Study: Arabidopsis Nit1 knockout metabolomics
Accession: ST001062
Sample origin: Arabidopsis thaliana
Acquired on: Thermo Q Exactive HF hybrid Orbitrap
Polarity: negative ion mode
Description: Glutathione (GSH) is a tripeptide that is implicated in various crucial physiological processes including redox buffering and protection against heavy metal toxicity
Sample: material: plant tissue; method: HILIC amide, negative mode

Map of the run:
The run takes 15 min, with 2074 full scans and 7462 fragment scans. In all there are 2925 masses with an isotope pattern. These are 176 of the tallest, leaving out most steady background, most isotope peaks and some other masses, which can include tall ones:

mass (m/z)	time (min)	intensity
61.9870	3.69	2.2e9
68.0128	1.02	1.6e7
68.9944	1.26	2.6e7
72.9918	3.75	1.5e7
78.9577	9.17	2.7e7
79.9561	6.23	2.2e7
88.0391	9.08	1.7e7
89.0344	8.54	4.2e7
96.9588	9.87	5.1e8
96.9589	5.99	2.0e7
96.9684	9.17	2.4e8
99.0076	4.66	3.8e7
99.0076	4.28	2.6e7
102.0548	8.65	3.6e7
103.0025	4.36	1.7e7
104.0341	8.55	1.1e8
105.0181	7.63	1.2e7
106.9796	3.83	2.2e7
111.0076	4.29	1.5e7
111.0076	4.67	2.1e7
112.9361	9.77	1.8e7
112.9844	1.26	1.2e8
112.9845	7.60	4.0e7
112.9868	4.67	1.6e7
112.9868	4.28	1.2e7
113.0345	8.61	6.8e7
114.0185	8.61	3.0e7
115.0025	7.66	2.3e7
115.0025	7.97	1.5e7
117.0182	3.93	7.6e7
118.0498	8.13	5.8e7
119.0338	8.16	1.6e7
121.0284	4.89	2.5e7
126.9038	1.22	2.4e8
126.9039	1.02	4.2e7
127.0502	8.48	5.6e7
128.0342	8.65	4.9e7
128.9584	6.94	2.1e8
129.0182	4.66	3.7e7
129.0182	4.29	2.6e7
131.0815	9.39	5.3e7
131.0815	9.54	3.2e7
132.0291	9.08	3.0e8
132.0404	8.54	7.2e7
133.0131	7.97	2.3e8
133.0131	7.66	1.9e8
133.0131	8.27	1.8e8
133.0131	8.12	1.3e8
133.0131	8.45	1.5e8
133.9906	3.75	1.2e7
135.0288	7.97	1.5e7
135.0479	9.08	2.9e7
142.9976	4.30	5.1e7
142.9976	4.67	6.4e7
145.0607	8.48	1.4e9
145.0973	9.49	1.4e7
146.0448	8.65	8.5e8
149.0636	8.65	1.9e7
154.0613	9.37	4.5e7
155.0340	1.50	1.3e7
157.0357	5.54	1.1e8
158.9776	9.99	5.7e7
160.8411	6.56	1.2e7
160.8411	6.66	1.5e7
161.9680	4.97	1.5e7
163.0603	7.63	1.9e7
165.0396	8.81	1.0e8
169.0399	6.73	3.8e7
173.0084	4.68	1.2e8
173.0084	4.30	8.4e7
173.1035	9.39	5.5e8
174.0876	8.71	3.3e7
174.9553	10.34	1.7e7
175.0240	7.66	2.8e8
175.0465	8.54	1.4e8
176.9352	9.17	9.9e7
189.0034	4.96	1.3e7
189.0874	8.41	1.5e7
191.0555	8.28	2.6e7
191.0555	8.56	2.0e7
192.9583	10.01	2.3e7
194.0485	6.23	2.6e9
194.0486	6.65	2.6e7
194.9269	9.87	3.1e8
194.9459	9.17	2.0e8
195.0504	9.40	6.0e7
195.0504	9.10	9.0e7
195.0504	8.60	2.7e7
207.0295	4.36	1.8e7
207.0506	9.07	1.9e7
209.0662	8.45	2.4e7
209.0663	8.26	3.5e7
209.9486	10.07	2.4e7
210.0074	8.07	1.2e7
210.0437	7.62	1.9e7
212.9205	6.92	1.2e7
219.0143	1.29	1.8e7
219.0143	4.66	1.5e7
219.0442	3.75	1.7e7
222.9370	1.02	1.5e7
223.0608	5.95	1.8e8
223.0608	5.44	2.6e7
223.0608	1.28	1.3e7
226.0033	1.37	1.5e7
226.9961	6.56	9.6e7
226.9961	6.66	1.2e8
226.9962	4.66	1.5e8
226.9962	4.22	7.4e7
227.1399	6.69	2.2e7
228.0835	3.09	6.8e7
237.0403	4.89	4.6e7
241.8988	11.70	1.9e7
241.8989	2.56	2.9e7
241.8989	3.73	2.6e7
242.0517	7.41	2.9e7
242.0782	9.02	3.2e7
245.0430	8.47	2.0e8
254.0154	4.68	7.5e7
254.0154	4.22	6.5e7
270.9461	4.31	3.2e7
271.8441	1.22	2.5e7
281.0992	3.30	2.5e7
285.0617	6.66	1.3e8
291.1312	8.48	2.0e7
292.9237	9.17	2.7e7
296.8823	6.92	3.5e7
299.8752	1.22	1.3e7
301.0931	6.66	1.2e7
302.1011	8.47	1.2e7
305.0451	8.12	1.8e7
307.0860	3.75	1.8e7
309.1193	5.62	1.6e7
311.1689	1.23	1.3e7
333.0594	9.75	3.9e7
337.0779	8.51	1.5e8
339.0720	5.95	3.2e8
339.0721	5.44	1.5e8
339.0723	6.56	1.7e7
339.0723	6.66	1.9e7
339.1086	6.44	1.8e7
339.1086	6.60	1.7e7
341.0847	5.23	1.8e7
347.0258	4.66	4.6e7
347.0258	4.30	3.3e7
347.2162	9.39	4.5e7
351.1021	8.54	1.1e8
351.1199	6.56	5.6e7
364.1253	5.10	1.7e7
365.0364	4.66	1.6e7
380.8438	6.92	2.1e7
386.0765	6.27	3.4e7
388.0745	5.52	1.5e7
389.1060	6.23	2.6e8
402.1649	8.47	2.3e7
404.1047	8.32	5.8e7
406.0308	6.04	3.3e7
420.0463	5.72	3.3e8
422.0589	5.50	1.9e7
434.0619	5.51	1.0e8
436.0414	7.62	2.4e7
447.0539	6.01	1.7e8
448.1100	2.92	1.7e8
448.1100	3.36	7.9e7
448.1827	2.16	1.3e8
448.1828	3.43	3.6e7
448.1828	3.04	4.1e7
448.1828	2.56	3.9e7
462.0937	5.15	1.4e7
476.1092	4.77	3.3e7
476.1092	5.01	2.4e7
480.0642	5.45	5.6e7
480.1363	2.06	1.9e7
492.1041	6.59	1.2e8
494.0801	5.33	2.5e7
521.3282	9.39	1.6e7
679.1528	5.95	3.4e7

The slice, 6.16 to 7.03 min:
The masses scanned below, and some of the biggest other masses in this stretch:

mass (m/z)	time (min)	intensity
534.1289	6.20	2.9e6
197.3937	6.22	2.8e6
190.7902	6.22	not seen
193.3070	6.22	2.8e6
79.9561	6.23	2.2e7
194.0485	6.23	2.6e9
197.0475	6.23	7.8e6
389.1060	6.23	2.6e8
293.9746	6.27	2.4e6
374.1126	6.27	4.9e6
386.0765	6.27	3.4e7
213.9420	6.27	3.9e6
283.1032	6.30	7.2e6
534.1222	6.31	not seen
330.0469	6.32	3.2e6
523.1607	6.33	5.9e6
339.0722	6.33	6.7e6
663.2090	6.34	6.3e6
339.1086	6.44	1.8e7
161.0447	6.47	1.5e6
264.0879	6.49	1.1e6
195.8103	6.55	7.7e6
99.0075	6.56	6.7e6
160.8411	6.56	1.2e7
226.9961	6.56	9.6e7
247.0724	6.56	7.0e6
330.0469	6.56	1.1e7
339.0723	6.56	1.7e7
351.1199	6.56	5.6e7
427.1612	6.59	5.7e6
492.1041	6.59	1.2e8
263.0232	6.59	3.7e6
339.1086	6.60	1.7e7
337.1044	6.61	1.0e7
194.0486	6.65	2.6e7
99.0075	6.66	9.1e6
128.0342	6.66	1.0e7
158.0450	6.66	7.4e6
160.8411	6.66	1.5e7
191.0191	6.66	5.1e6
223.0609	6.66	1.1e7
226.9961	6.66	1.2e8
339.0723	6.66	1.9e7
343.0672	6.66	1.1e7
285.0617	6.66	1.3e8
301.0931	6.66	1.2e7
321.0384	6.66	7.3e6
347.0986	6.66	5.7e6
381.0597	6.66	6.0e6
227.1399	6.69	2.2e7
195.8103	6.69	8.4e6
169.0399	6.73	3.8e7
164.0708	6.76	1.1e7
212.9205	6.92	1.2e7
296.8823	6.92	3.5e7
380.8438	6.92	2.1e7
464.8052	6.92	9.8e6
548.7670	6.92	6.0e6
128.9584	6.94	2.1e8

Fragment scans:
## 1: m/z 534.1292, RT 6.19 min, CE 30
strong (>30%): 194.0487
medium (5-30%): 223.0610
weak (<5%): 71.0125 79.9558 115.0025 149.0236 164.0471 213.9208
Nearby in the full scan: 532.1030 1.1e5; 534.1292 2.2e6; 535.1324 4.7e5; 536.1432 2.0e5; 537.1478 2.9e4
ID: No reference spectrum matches. Ranked ion formulas (unconfirmed): C21H28NO13S-, score 0.14.

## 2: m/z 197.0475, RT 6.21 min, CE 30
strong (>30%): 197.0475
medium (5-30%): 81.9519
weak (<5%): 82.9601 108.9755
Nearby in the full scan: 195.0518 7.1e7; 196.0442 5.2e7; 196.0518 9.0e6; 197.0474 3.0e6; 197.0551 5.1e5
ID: Likely inorganic or metal-containing ion.

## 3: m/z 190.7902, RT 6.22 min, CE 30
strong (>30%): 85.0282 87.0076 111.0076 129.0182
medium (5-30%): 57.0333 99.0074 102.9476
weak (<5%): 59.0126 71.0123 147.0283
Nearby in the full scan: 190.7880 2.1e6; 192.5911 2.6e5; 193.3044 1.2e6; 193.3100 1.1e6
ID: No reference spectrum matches. No formula scored well.

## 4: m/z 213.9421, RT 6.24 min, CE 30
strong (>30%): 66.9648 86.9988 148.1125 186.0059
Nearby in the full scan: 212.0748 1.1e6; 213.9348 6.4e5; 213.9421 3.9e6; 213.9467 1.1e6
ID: Likely inorganic or metal-containing ion. This scan alone may not settle the call.

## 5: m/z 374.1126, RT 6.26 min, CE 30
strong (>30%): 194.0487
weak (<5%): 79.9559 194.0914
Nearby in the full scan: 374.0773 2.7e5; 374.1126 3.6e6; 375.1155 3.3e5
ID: The ion is C15H20NO10-. This scan alone may not settle the call. Much of the strong signal is not assigned to this ion.

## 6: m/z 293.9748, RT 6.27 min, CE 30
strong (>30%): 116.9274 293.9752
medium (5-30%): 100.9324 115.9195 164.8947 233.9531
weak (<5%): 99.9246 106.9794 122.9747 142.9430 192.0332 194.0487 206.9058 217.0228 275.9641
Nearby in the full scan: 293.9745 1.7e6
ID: Likely inorganic or metal-containing ion.

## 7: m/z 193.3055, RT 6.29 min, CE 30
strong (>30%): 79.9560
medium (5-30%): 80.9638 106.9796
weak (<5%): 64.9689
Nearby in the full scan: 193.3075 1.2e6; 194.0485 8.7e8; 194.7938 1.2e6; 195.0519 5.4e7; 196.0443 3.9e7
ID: Likely inorganic or metal-containing ion.

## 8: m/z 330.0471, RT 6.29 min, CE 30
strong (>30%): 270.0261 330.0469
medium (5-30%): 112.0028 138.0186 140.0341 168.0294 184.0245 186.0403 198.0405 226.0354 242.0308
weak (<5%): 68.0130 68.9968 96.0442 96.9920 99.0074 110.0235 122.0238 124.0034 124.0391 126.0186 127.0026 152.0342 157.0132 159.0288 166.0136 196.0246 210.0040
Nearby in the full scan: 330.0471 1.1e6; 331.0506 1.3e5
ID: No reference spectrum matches. No formula scored well. Fragments with one fitting formula: 140.0341 C6H6NO3-, 127.0026 C5H3O4-, 126.0186 C5H4NO3-, 112.0028 C4H2NO3-.

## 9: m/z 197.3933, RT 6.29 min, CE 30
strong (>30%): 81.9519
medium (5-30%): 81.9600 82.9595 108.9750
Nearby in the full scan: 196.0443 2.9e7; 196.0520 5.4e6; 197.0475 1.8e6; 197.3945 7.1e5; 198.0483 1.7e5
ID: Likely inorganic or metal-containing ion. The spectrum may be mixed.

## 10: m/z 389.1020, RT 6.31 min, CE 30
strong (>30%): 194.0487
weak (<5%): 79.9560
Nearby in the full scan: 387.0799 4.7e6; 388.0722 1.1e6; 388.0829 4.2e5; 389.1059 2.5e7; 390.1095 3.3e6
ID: Best ion formula, uncertain: C12H25N2O8S2-.
Assigned peaks:
- m/z 194.0487 C6H12NO4S-

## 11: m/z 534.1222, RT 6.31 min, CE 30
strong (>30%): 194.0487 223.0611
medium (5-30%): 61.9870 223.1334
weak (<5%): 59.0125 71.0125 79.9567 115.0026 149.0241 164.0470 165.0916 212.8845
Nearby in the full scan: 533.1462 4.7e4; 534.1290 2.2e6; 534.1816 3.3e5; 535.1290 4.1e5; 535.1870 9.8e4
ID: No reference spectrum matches. Ranked ion formulas (unconfirmed): C28H24NO8S-, score 0.25.

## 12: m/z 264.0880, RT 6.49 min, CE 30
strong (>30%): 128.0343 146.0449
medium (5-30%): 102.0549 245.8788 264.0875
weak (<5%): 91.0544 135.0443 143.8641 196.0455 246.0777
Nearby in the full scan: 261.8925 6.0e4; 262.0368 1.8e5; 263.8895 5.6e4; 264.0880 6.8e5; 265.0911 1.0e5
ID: [M-H]- of C13H15NO5: N-Phenylacetylglutamic acid, O=C(O)CCC(NC(=O)Cc1ccccc1)C(=O)O. Class: Carboxylic acids and derivatives.
Assigned peaks:
- m/z 102.0549 C4H8NO2-
- m/z 128.0343 C5H6NO3-
- m/z 146.0449 C5H8NO4- from *NC(CCC(=O)O)C(=O)O
- m/z 264.0875 precursor
Candidates for C13H15NO5 [M-H]-, with the chance of each:
- N-Phenylacetylglutamic acid, O=C(O)CCC(NC(=O)Cc1ccccc1)C(=O)O: 93%
- none of these: 7%

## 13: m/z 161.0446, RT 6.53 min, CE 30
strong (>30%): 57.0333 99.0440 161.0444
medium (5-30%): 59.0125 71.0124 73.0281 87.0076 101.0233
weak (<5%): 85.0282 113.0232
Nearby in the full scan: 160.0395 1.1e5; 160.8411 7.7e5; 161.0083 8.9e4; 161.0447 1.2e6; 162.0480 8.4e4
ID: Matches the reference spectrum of Meglutol. Formula C6H10O5, ion [M-H]-, structure OC(C)(CC(=O)O)CC(=O)O. (Lipids and lipid-like molecules / Fatty Acyls).
Assigned peaks:
- m/z 57.0333 C3H5O-
- m/z 59.0125 C2H3O2- acetate or sugar cross-ring ion
- m/z 73.0281 C3H5O2- loss of C3H4O3
- m/z 99.0440 C5H7O2- loss of CH2O3
- m/z 101.0233 C4H5O3- from *C(C)(O)CC(=O)O
- m/z 161.0444 precursor

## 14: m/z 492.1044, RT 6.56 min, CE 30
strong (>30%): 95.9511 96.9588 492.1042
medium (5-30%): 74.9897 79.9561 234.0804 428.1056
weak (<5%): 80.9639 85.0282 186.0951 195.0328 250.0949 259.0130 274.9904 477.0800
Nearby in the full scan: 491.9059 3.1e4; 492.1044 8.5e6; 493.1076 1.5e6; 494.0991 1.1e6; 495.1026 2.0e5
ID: C16H31NO10S3, [M-H]-: (Methylsulfinyl)octyl glucosinolate or an isomer (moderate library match). C(O)C1OC(SC(CCCCCCCCS(C)=O)=NOS(=O)(=O)O)C(O)C(O)C1O. Class: Organic oxygen compounds / Organooxygen compounds.
Assigned peaks:
- m/z 74.9897 C2H3OS-
- m/z 96.9588 HO4S-
- m/z 186.0951 C9H16NOS-
- m/z 195.0328 C6H11O5S-
- m/z 234.0804 C9H16NO4S-
- m/z 492.1042 precursor

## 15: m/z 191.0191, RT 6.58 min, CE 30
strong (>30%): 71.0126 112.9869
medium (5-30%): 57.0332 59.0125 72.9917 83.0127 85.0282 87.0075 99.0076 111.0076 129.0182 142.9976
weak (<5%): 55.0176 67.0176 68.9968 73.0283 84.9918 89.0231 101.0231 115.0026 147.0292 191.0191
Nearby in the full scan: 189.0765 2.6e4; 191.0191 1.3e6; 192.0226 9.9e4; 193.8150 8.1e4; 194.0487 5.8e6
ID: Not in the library, but it fragments like Dehydroascorbic acid (O=C1OC(C(O)CO)C(=O)C1=O) offset by +18.0106 = +H2O. Ion formula C6H7O7-. Likely change: water added: a hydrated form, or a less dehydrated ion of the same compound. Treat the relationship as a lead only.
Assigned peaks:
- m/z 55.0176 C3H3O-
- m/z 57.0332 C3H5O-
- m/z 59.0125 C2H3O2-
- m/z 67.0176 C4H3O-
- m/z 68.9968 C3HO2-
- m/z 71.0126 C3H3O2-
- m/z 72.9917 C2HO3-
- m/z 73.0283 C3H5O2-
- m/z 83.0127 C4H3O2-
- m/z 84.9918 C3HO3-
- m/z 85.0282 C4H5O2-
- m/z 87.0075 C3H3O3-
- m/z 89.0231 C3H5O3-
- m/z 99.0076 C4H3O3- loss of C2H4O4
- m/z 101.0231 C4H5O3- loss of C2H2O4
- m/z 111.0076 C5H3O3- loss of CH4O4
- m/z 112.9869 C4HO4- loss of C2H6O3
- m/z 115.0026 C4H3O4- loss of C2H4O3
- m/z 129.0182 C5H5O4- loss of CH2O3
- m/z 142.9976 C5H3O5- loss of CH4O2
- m/z 147.0292 C5H7O5- loss of CO2
- m/z 191.0191 precursor

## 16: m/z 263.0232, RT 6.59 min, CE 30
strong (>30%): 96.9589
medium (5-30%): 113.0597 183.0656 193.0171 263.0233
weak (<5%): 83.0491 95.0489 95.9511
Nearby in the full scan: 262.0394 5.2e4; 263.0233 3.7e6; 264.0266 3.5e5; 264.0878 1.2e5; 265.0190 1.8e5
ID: C9H11O7S-; most likely C9H12O7S as [M-H]-. No structure assigned.
Assigned peaks:
- m/z 96.9589 HO4S-
- m/z 113.0597 C6H9O2-
- m/z 183.0656 C9H11O4- loss of SO3
- m/z 193.0171 C6H9O5S- loss of C3H2O2
- m/z 263.0233 precursor

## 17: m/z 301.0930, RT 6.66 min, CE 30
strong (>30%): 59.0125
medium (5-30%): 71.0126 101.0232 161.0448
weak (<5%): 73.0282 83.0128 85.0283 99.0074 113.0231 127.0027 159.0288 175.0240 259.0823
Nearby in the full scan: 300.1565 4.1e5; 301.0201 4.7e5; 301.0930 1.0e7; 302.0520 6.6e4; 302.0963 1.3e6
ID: The ion is C13H17O8-.
Assigned peaks:
- m/z 59.0125 C2H3O2-
- m/z 71.0126 C3H3O2-
- m/z 101.0232 C4H5O3-
- m/z 113.0231 C5H5O3-
- m/z 161.0448 C6H9O5-
- m/z 259.0823 C11H15O7- loss of C2H2O

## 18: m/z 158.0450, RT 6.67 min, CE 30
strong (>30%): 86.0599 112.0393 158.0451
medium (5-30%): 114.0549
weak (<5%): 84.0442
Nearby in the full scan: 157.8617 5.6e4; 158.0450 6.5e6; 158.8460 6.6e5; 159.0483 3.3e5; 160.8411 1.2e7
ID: The ion is C6H8NO4-.
Assigned peaks:
- m/z 86.0599 C4H8NO- loss of C2O3
- m/z 112.0393 C5H6NO2- loss of CH2O2
- m/z 114.0549 C5H8NO2- loss of CO2
- m/z 158.0451 precursor

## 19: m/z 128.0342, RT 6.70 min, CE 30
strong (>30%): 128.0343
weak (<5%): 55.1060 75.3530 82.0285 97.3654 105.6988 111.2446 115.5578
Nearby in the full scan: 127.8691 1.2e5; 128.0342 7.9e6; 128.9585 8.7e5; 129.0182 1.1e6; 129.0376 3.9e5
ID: The ion is C5H6NO3-. This scan alone may not settle the call.

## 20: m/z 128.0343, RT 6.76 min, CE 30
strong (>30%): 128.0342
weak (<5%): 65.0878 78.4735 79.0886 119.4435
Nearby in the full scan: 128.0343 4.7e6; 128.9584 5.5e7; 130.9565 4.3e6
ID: Best ion formula, uncertain: C5H6NO3-. Possibly formed in the source.

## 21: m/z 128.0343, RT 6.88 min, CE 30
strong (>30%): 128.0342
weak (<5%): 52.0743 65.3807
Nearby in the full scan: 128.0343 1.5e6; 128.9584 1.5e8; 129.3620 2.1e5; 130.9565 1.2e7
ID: The ion is C5H6NO3-. This scan alone may not settle the call.

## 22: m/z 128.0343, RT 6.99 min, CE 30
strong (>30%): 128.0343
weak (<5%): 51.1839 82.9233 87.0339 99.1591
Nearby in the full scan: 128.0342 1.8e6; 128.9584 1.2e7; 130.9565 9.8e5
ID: Best ion formula, uncertain: C5H6NO3-. This scan alone may not settle the call.

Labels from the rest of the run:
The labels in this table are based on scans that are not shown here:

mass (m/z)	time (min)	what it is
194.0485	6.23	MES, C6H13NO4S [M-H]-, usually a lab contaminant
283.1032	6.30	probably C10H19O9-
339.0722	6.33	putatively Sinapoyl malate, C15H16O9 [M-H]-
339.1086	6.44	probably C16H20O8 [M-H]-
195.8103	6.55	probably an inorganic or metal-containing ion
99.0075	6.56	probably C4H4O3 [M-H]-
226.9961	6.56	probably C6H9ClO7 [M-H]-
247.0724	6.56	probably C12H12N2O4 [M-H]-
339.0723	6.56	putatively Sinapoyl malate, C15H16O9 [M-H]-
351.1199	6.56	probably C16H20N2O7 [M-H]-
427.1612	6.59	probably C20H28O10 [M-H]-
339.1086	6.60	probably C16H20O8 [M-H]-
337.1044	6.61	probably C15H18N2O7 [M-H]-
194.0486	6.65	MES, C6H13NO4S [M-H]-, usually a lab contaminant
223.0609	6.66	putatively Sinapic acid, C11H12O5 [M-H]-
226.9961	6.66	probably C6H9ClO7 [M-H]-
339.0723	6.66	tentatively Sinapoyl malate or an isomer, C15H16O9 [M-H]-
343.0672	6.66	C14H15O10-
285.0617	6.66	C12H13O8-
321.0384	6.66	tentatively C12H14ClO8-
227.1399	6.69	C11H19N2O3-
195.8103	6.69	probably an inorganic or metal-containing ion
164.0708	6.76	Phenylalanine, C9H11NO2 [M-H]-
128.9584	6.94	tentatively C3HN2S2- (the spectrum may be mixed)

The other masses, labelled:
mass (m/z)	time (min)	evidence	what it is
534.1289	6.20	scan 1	unassigned
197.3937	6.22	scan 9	probably an inorganic or metal-containing ion
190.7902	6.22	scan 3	unassigned
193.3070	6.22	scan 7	probably an inorganic or metal-containing ion
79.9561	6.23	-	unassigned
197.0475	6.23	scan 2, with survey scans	probably an isotope peak of 194.0485
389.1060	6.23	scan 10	tentatively C12H25N2O8S2-
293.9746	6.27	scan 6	probably an inorganic or metal-containing ion
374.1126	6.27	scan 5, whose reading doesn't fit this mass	unassigned
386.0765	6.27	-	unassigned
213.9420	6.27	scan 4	probably an inorganic or metal-containing ion
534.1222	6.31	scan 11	unassigned
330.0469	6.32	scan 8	unassigned
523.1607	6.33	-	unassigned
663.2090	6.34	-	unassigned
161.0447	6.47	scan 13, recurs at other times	putatively Meglutol, C6H10O5 [M-H]- (perhaps background, or a peak's tail)
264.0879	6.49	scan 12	N-Phenylacetylglutamic acid, C13H15NO5 [M-H]-
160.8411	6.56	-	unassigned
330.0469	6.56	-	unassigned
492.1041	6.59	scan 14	tentatively (Methylsulfinyl)octyl glucosinolate or an isomer, C16H31NO10S3 [M-H]-
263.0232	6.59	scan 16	probably C9H12O7S [M-H]-
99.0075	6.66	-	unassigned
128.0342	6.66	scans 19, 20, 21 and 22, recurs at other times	probably C5H6NO3- (perhaps background, or a peak's tail)
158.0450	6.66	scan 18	C6H8NO4-
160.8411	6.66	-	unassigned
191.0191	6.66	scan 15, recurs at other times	C6H7O7- (perhaps background, or a peak's tail)
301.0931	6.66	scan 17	C13H17O8-
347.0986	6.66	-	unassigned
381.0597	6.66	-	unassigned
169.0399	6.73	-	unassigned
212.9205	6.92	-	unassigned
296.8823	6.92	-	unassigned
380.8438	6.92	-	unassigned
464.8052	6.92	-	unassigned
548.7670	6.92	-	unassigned